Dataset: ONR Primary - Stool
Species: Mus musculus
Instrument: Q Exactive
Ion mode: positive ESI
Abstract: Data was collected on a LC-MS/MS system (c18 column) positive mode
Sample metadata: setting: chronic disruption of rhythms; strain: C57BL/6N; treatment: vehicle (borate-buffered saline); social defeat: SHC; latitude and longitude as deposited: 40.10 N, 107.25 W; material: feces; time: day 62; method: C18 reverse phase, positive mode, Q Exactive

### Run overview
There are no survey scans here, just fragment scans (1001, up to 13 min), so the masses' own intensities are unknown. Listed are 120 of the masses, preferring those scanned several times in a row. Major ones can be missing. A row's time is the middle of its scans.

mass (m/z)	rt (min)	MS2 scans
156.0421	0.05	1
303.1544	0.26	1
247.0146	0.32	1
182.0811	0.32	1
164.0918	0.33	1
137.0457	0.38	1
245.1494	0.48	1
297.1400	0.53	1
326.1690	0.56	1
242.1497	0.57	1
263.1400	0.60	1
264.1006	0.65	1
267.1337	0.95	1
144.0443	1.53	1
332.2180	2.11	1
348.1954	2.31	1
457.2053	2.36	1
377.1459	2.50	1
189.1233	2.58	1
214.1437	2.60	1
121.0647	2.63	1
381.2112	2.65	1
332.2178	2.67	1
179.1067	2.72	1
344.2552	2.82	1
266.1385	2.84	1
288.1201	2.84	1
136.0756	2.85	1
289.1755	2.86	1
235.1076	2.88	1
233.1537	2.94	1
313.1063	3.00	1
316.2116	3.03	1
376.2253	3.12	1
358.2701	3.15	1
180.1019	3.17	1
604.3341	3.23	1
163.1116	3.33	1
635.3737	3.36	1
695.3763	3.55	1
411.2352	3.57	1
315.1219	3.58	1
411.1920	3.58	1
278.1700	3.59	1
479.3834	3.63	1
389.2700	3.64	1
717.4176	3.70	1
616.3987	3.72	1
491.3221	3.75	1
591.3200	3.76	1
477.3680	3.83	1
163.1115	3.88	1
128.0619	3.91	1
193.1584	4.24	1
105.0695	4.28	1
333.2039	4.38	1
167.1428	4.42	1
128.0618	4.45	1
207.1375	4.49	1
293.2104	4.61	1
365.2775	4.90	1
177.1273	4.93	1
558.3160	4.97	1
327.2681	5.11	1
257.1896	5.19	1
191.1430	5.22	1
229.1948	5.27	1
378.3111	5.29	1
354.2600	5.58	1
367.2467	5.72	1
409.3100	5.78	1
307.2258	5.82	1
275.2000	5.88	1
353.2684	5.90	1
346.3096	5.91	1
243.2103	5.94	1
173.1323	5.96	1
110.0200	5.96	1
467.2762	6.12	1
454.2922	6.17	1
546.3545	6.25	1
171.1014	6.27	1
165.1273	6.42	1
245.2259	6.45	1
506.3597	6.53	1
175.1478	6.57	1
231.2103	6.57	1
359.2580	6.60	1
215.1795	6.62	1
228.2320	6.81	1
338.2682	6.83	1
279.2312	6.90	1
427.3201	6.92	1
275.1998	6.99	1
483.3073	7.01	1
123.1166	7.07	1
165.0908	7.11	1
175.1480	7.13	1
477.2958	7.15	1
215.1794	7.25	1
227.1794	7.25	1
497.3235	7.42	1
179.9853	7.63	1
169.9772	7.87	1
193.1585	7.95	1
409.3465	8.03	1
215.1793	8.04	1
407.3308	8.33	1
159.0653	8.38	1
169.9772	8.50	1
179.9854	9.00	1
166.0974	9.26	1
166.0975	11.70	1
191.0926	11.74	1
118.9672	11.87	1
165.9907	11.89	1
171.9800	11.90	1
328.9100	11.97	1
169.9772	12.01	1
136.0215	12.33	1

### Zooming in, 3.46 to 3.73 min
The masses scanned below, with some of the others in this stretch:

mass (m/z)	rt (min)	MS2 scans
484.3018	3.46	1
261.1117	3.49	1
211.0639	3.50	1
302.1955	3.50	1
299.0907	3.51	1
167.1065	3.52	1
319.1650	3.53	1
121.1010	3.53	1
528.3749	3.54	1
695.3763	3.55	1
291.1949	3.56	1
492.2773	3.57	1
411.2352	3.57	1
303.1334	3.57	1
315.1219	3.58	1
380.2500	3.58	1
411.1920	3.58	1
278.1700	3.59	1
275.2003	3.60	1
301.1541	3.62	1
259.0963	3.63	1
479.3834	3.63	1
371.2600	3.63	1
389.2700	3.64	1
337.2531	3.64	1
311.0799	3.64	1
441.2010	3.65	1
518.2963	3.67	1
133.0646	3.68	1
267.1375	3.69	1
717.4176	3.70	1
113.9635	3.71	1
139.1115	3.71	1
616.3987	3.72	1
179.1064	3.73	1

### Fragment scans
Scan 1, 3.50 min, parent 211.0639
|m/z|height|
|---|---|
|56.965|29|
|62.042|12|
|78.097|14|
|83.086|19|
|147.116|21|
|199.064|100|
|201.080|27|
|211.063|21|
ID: Reads as calcium adduct ion (CaC9H15O3+).

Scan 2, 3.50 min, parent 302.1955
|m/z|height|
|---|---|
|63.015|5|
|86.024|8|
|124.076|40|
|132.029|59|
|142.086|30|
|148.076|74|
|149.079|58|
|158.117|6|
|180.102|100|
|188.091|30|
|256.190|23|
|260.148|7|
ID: Ion formula probably C15H28NO5+. The call may need more than this one scan.
Peak assignments:
158.117 = C8H16NO2+
188.091 = C8H14NO4+
256.190 = C14H26NO3+ (CH2O2 lost)

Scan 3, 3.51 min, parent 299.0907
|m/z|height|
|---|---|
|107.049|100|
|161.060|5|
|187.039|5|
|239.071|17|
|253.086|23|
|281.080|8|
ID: Composition C17H15O5+; not identified further.
Peak assignments:
107.049 = C7H7O+
161.060 = C10H9O2+
187.039 = C11H7O3+
239.071 = C15H11O3+ (C2H4O2 lost)
253.086 = C16H13O3+ (CH2O2 lost)
281.080 = C17H13O4+ (H2O lost)

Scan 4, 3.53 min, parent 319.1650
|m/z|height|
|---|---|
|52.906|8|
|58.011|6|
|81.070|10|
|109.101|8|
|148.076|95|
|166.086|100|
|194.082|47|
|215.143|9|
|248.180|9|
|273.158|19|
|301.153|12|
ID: Ion C17H23N2O4+, likely [M+H]+ of C17H22N2O4; structure open.
Peak assignments:
81.070 = C6H9+
109.101 = C8H13+
148.076 = C9H10NO+
166.086 = C9H12NO2+
194.082 = C10H12NO3+
215.143 = C15H19O+

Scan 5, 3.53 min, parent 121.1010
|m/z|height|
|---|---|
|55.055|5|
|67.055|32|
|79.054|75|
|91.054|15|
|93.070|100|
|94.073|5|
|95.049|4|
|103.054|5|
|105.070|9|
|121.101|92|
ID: Composition C9H13+; not identified further.
Peak assignments:
55.055 = C4H7+ (C5H6 lost)
67.055 = C5H7+ (C4H6 lost)
79.054 = C6H7+ (C3H6 lost)
91.054 = C7H7+ (C2H6 lost)
93.070 = C7H9+ (C2H4 lost)
105.070 = C8H9+ (CH4 lost)
121.101 = precursor

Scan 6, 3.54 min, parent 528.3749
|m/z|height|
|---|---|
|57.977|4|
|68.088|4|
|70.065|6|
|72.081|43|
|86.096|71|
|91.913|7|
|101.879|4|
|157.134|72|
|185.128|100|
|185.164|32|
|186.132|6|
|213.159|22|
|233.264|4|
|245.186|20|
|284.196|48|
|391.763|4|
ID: Ion C26H50N5O6+, likely [M+H]+ of C26H49N5O6; structure open. Likely class: Carboxylic acids and derivatives.
Peak assignments:
70.065 = C4H8N+
72.081 = C4H10N+
86.096 = C5H12N+
157.134 = C8H17N2O+
185.128 = C9H17N2O2+
213.159 = C11H21N2O2+
245.186 = C12H25N2O3+
284.196 = C14H26N3O3+

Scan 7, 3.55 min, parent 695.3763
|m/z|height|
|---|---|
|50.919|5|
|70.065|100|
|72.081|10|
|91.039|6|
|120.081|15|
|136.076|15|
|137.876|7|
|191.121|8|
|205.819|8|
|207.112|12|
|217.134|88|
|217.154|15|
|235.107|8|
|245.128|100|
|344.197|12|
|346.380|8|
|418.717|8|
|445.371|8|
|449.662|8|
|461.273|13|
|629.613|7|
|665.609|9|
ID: Ion C36H51N6O8+, likely [M+H]+ of C36H50N6O8; structure open. Likely class: Polypeptides.
Chance of each structure for C36H50N6O8 [M+H]+:
0.23 CC(NC(=O)C(N)Cc1ccc(O)cc1)C(=O)N1CCCC1C(=O)NC(Cc1ccccc1)C(=O)NC(C(=O)NC(C(=O)O)C(C)C)C(C)C (in silico)
0.77 not listed
Peak assignments:
70.065 = C4H8N+
72.081 = C4H10N+
91.039 = C3H7O3+
120.081 = C8H10N+
136.076 = C8H10NO+
217.134 = C13H17N2O+
235.107 = C12H15N2O3+
245.128 = C14H17N2O2+
344.197 = C19H26N3O3+

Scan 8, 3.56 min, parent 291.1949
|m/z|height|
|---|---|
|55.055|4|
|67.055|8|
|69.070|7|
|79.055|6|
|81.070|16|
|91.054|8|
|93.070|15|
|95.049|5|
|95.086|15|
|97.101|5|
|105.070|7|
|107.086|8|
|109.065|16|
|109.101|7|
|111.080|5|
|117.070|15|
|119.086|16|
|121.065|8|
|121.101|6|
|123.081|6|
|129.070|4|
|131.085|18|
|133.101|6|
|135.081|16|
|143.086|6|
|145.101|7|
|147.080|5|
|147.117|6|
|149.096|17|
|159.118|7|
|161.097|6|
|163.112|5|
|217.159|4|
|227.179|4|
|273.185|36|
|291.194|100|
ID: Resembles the [M+H-2H2O]+ spectrum of FA 18:2;O3 (m/z 293.2111); the precursor differs by -H2. Ion formula C18H27O3+. The scaffold is a hypothesis.
Peak assignments:
55.055 = C4H7+
67.055 = C5H7+
69.070 = C5H9+
79.055 = C6H7+
81.070 = C6H9+
91.054 = C7H7+
93.070 = C7H9+
95.049 = C6H7O+
95.086 = C7H11+
97.101 = C7H13+
105.070 = C8H9+
107.086 = C8H11+
109.065 = C7H9O+
109.101 = C8H13+
117.070 = C9H9+
119.086 = C9H11+
121.065 = C8H9O+
121.101 = C9H13+
123.081 = C8H11O+
129.070 = C10H9+
131.085 = C10H11+
133.101 = C10H13+
135.081 = C9H11O+
143.086 = C11H11+
145.101 = C11H13+
147.080 = C10H11O+
147.117 = C11H15+
149.096 = C10H13O+
159.118 = C12H15+
161.097 = C11H13O+
163.112 = C11H15O+
227.179 = C17H23+ (CH2O2 + H2O lost)
273.185 = C18H25O2+ (H2O lost)
291.194 = precursor

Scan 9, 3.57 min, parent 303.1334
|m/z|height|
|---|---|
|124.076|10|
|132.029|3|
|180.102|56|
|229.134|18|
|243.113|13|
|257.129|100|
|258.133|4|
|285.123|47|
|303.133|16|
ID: Ion C16H19N2O4+, likely [M+H]+ of C16H18N2O4; structure open.
Chance of each structure for C16H18N2O4 [M+H]+:
0.17 C=CC1=C(C)C(=CC2=C(C)C(CCC(=O)O)C(=O)N2)NC1=O
0.83 not listed
Peak assignments:
124.076 = C7H10NO+
180.102 = C10H14NO2+
229.134 = C14H17N2O+ (C2H2O3 lost)
243.113 = C14H15N2O2+ (C2H4O2 lost)
257.129 = C15H17N2O2+ (CH2O2 lost)
285.123 = C16H17N2O3+ (H2O lost)
303.133 = precursor

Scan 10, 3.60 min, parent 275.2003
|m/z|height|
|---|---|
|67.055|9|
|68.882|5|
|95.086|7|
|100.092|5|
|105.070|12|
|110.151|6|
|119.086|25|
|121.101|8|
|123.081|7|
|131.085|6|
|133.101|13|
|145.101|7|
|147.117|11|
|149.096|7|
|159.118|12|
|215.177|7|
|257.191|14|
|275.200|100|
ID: Composition C18H27O2+; not identified further.
Peak assignments:
67.055 = C5H7+
95.086 = C7H11+
105.070 = C8H9+
119.086 = C9H11+
121.101 = C9H13+
123.081 = C8H11O+
131.085 = C10H11+
133.101 = C10H13+
145.101 = C11H13+
147.117 = C11H15+
149.096 = C10H13O+
159.118 = C12H15+
257.191 = C18H25O+ (H2O lost)
275.200 = precursor

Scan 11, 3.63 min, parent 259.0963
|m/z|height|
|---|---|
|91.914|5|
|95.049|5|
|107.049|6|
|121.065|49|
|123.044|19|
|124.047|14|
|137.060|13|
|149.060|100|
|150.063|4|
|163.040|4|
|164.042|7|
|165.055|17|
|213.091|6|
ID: Best structure, with high confidence: O-Desmethylangolensin, CC(C(=O)c1ccc(O)cc1O)c1ccc(O)cc1 (C15H14O4, [M+H]+). Likely class: Stilbenes.
Chance of each structure for C15H14O4 [M+H]+:
0.94 O-Desmethylangolensin, CC(C(=O)c1ccc(O)cc1O)c1ccc(O)cc1
0.06 not listed
Peak assignments:
95.049 = C6H7O+
107.049 = C7H7O+
121.065 = C8H9O+
123.044 = C7H7O2+
137.060 = C8H9O2+
149.060 = C9H9O2+
165.055 = C9H9O3+ (C6H6O lost)
213.091 = C14H13O2+ (CH2O2 lost)

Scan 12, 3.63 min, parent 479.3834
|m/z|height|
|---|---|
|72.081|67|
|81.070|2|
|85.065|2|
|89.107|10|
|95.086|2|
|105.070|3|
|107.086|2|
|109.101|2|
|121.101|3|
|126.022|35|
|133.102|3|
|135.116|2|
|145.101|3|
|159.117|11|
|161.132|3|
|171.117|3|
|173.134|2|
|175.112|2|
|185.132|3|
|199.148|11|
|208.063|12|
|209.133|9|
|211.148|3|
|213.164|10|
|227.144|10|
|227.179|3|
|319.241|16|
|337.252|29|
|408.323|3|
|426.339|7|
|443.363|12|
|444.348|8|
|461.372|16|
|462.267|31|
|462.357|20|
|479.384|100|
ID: Likely Putrescine-CA, CC(CCC(=O)NCCCCN)C1CCC2C3C(O)CC4CC(O)CCC4(C)C3CC(O)C12C or a close isomer (C28H50N2O4, [M+H]+). Likely class: Steroids and steroid derivatives.
Chance of each structure for C28H50N2O4 [M+H]+:
0.15 Putrescine-CA, CC(CCC(=O)NCCCCN)C1CCC2C3C(O)CC4CC(O)CCC4(C)C3CC(O)C12C
0.07 CC(CCC(=O)NCCCCN)C1CCC2C3C(O)C(O)C4CC(O)CCC4(C)C3CCC12C (in silico)
0.78 not listed
Peak assignments:
72.081 = C4H10N+
89.107 = C4H13N2+
159.117 = C12H15+
171.117 = C13H15+
199.148 = C15H19+
209.133 = C16H17+
211.148 = C16H19+
213.164 = C16H21+
227.144 = C16H19O+
227.179 = C17H23+
443.363 = C28H47N2O2+ (2 H2O lost)
444.348 = C28H46NO3+ (H2O + NH3 lost)
462.357 = C28H48NO4+ (NH3 lost)
479.384 = precursor

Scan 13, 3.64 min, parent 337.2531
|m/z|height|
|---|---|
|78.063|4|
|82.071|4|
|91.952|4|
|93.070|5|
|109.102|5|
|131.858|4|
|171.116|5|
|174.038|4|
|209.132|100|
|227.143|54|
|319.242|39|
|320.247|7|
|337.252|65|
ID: Ion formula probably C24H33O+.
Peak assignments:
93.070 = C7H9+
109.102 = C8H13+
171.116 = C13H15+
209.132 = C16H17+
227.143 = C16H19O+
319.242 = C24H31+ (H2O lost)
337.252 = precursor

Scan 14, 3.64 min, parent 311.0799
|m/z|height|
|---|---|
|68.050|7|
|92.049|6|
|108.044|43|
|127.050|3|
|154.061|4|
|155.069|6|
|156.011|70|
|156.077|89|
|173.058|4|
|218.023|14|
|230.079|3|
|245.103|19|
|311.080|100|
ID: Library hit: Sulfadimethoxine; C12H14N4O4S; [M+H]+; COc1cc(NS(=O)(=O)c2ccc(N)cc2)nc(OC)n1. (Benzenoids / Benzene and substituted derivatives).
Peak assignments:
92.049 = C6H6N+
108.044 = C6H6NO+
127.050 = C5H7N2O2+
154.061 = C6H8N3O2+
156.011 = C6H6NO2S+
156.077 = C6H10N3O2+
218.023 = C6H8N3O4S+ (C6H7N lost)
245.103 = C12H13N4O2+ (H2O2S lost)
311.080 = precursor

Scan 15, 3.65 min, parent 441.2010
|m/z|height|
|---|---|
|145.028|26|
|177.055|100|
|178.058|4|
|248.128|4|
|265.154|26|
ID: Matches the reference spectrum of Diferuloyl putrescine. Formula C24H28N2O6, ion [M+H]+, structure COc1cc(C=CC(=O)NCCCCNC(=O)C=Cc2ccc(O)c(OC)c2)ccc1O. Compound class: Phenols.
Peak assignments:
145.028 = C9H5O2+
177.055 = C10H9O3+ feruloyl acylium
248.128 = C14H18NO3+
265.154 = C14H21N2O3+

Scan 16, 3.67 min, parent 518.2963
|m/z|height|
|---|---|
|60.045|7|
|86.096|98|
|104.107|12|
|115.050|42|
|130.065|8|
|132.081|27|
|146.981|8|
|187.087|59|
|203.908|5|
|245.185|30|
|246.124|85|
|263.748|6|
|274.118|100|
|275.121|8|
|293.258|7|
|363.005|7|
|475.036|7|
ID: Ion C26H40N5O6+, likely [M+H]+ of C26H39N5O6; structure open. Likely class: Polypeptides.
Peak assignments:
60.045 = C2H6NO+
86.096 = C5H12N+
104.107 = C5H14NO+
115.050 = C4H7N2O2+
130.065 = C9H8N+
132.081 = C9H10N+
187.087 = C11H11N2O+
245.185 = C12H25N2O3+
246.124 = C13H16N3O2+
274.118 = C14H16N3O3+

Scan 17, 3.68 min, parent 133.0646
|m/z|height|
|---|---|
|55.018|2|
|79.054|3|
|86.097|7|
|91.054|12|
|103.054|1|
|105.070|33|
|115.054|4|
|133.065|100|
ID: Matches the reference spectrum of cinnamaldehyde. Formula C9H8O, ion [M+H]+, structure O=CC=Cc1ccccc1. Class: Phenylpropanoids and polyketides / Cinnamaldehydes.
Peak assignments:
55.018 = C3H3O+ (C6H6 lost)
79.054 = C6H7+ (C3H2O lost)
91.054 = C7H7+ benzyl/tropylium
103.054 = C8H7+ (CH2O lost)
105.070 = C8H9+ (CO lost)
115.054 = C9H7+ (H2O lost)
133.065 = precursor

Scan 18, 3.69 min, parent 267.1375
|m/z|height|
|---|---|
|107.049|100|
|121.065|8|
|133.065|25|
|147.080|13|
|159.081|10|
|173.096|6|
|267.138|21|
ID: Composition C18H19O2+; not identified further.
Peak assignments:
107.049 = C7H7O+
121.065 = C8H9O+
133.065 = C9H9O+
147.080 = C10H11O+
159.081 = C11H11O+
173.096 = C12H13O+ (C6H6O lost)
267.138 = precursor

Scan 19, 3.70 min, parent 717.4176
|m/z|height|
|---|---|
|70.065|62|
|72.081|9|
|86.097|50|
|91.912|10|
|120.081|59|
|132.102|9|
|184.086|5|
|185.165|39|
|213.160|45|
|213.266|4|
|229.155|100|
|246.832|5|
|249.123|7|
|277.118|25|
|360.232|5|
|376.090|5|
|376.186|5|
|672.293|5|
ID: Ion C36H57N6O9+, likely [M+H]+ of C36H56N6O9; structure open. Likely class: Polypeptides.
Peak assignments:
70.065 = C4H8N+
72.081 = C4H10N+
86.097 = C5H12N+
120.081 = C8H10N+
132.102 = C6H14NO2+
185.165 = C10H21N2O+
213.160 = C11H21N2O2+
229.155 = C11H21N2O3+
249.123 = C13H17N2O3+
277.118 = C14H17N2O4+
360.232 = C25H30NO+
376.186 = C19H26N3O5+

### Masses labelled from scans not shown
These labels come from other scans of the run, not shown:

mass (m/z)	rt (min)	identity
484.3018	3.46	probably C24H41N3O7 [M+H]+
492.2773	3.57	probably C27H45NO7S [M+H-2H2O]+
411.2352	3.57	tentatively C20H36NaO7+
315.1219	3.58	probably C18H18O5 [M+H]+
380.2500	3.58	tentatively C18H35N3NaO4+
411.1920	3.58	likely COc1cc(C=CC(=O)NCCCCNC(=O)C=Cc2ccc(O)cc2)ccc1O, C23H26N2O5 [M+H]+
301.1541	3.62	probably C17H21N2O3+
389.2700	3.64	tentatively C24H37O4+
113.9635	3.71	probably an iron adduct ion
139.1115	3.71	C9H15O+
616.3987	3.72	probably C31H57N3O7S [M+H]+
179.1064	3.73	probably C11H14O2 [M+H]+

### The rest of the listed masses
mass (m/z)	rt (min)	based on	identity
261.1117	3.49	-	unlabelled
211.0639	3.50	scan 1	probably a calcium adduct ion
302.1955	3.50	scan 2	tentatively C15H28NO5+
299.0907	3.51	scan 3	C17H15O5+
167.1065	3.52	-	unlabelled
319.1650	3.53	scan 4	probably C17H22N2O4 [M+H]+
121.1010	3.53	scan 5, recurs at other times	C9H13+ (perhaps background, or a peak's tail)
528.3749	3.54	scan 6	probably C26H49N5O6 [M+H]+
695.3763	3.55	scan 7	probably C36H50N6O8 [M+H]+
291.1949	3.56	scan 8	C18H27O3+
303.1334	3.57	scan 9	probably C16H18N2O4 [M+H]+
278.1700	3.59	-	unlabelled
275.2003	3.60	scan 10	C18H27O2+
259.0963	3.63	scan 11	O-Desmethylangolensin, C15H14O4 [M+H]+
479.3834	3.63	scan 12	likely Putrescine-CA or an isomer, C28H50N2O4 [M+H]+
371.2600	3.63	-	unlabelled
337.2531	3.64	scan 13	tentatively C24H33O+
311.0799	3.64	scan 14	putatively Sulfadimethoxine, C12H14N4O4S [M+H]+, often an added standard
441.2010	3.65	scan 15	putatively Diferuloyl putrescine, C24H28N2O6 [M+H]+
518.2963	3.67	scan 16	probably C26H39N5O6 [M+H]+
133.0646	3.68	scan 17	putatively cinnamaldehyde, C9H8O [M+H]+
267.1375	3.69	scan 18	C18H19O2+
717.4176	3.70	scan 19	probably C36H56N6O9 [M+H]+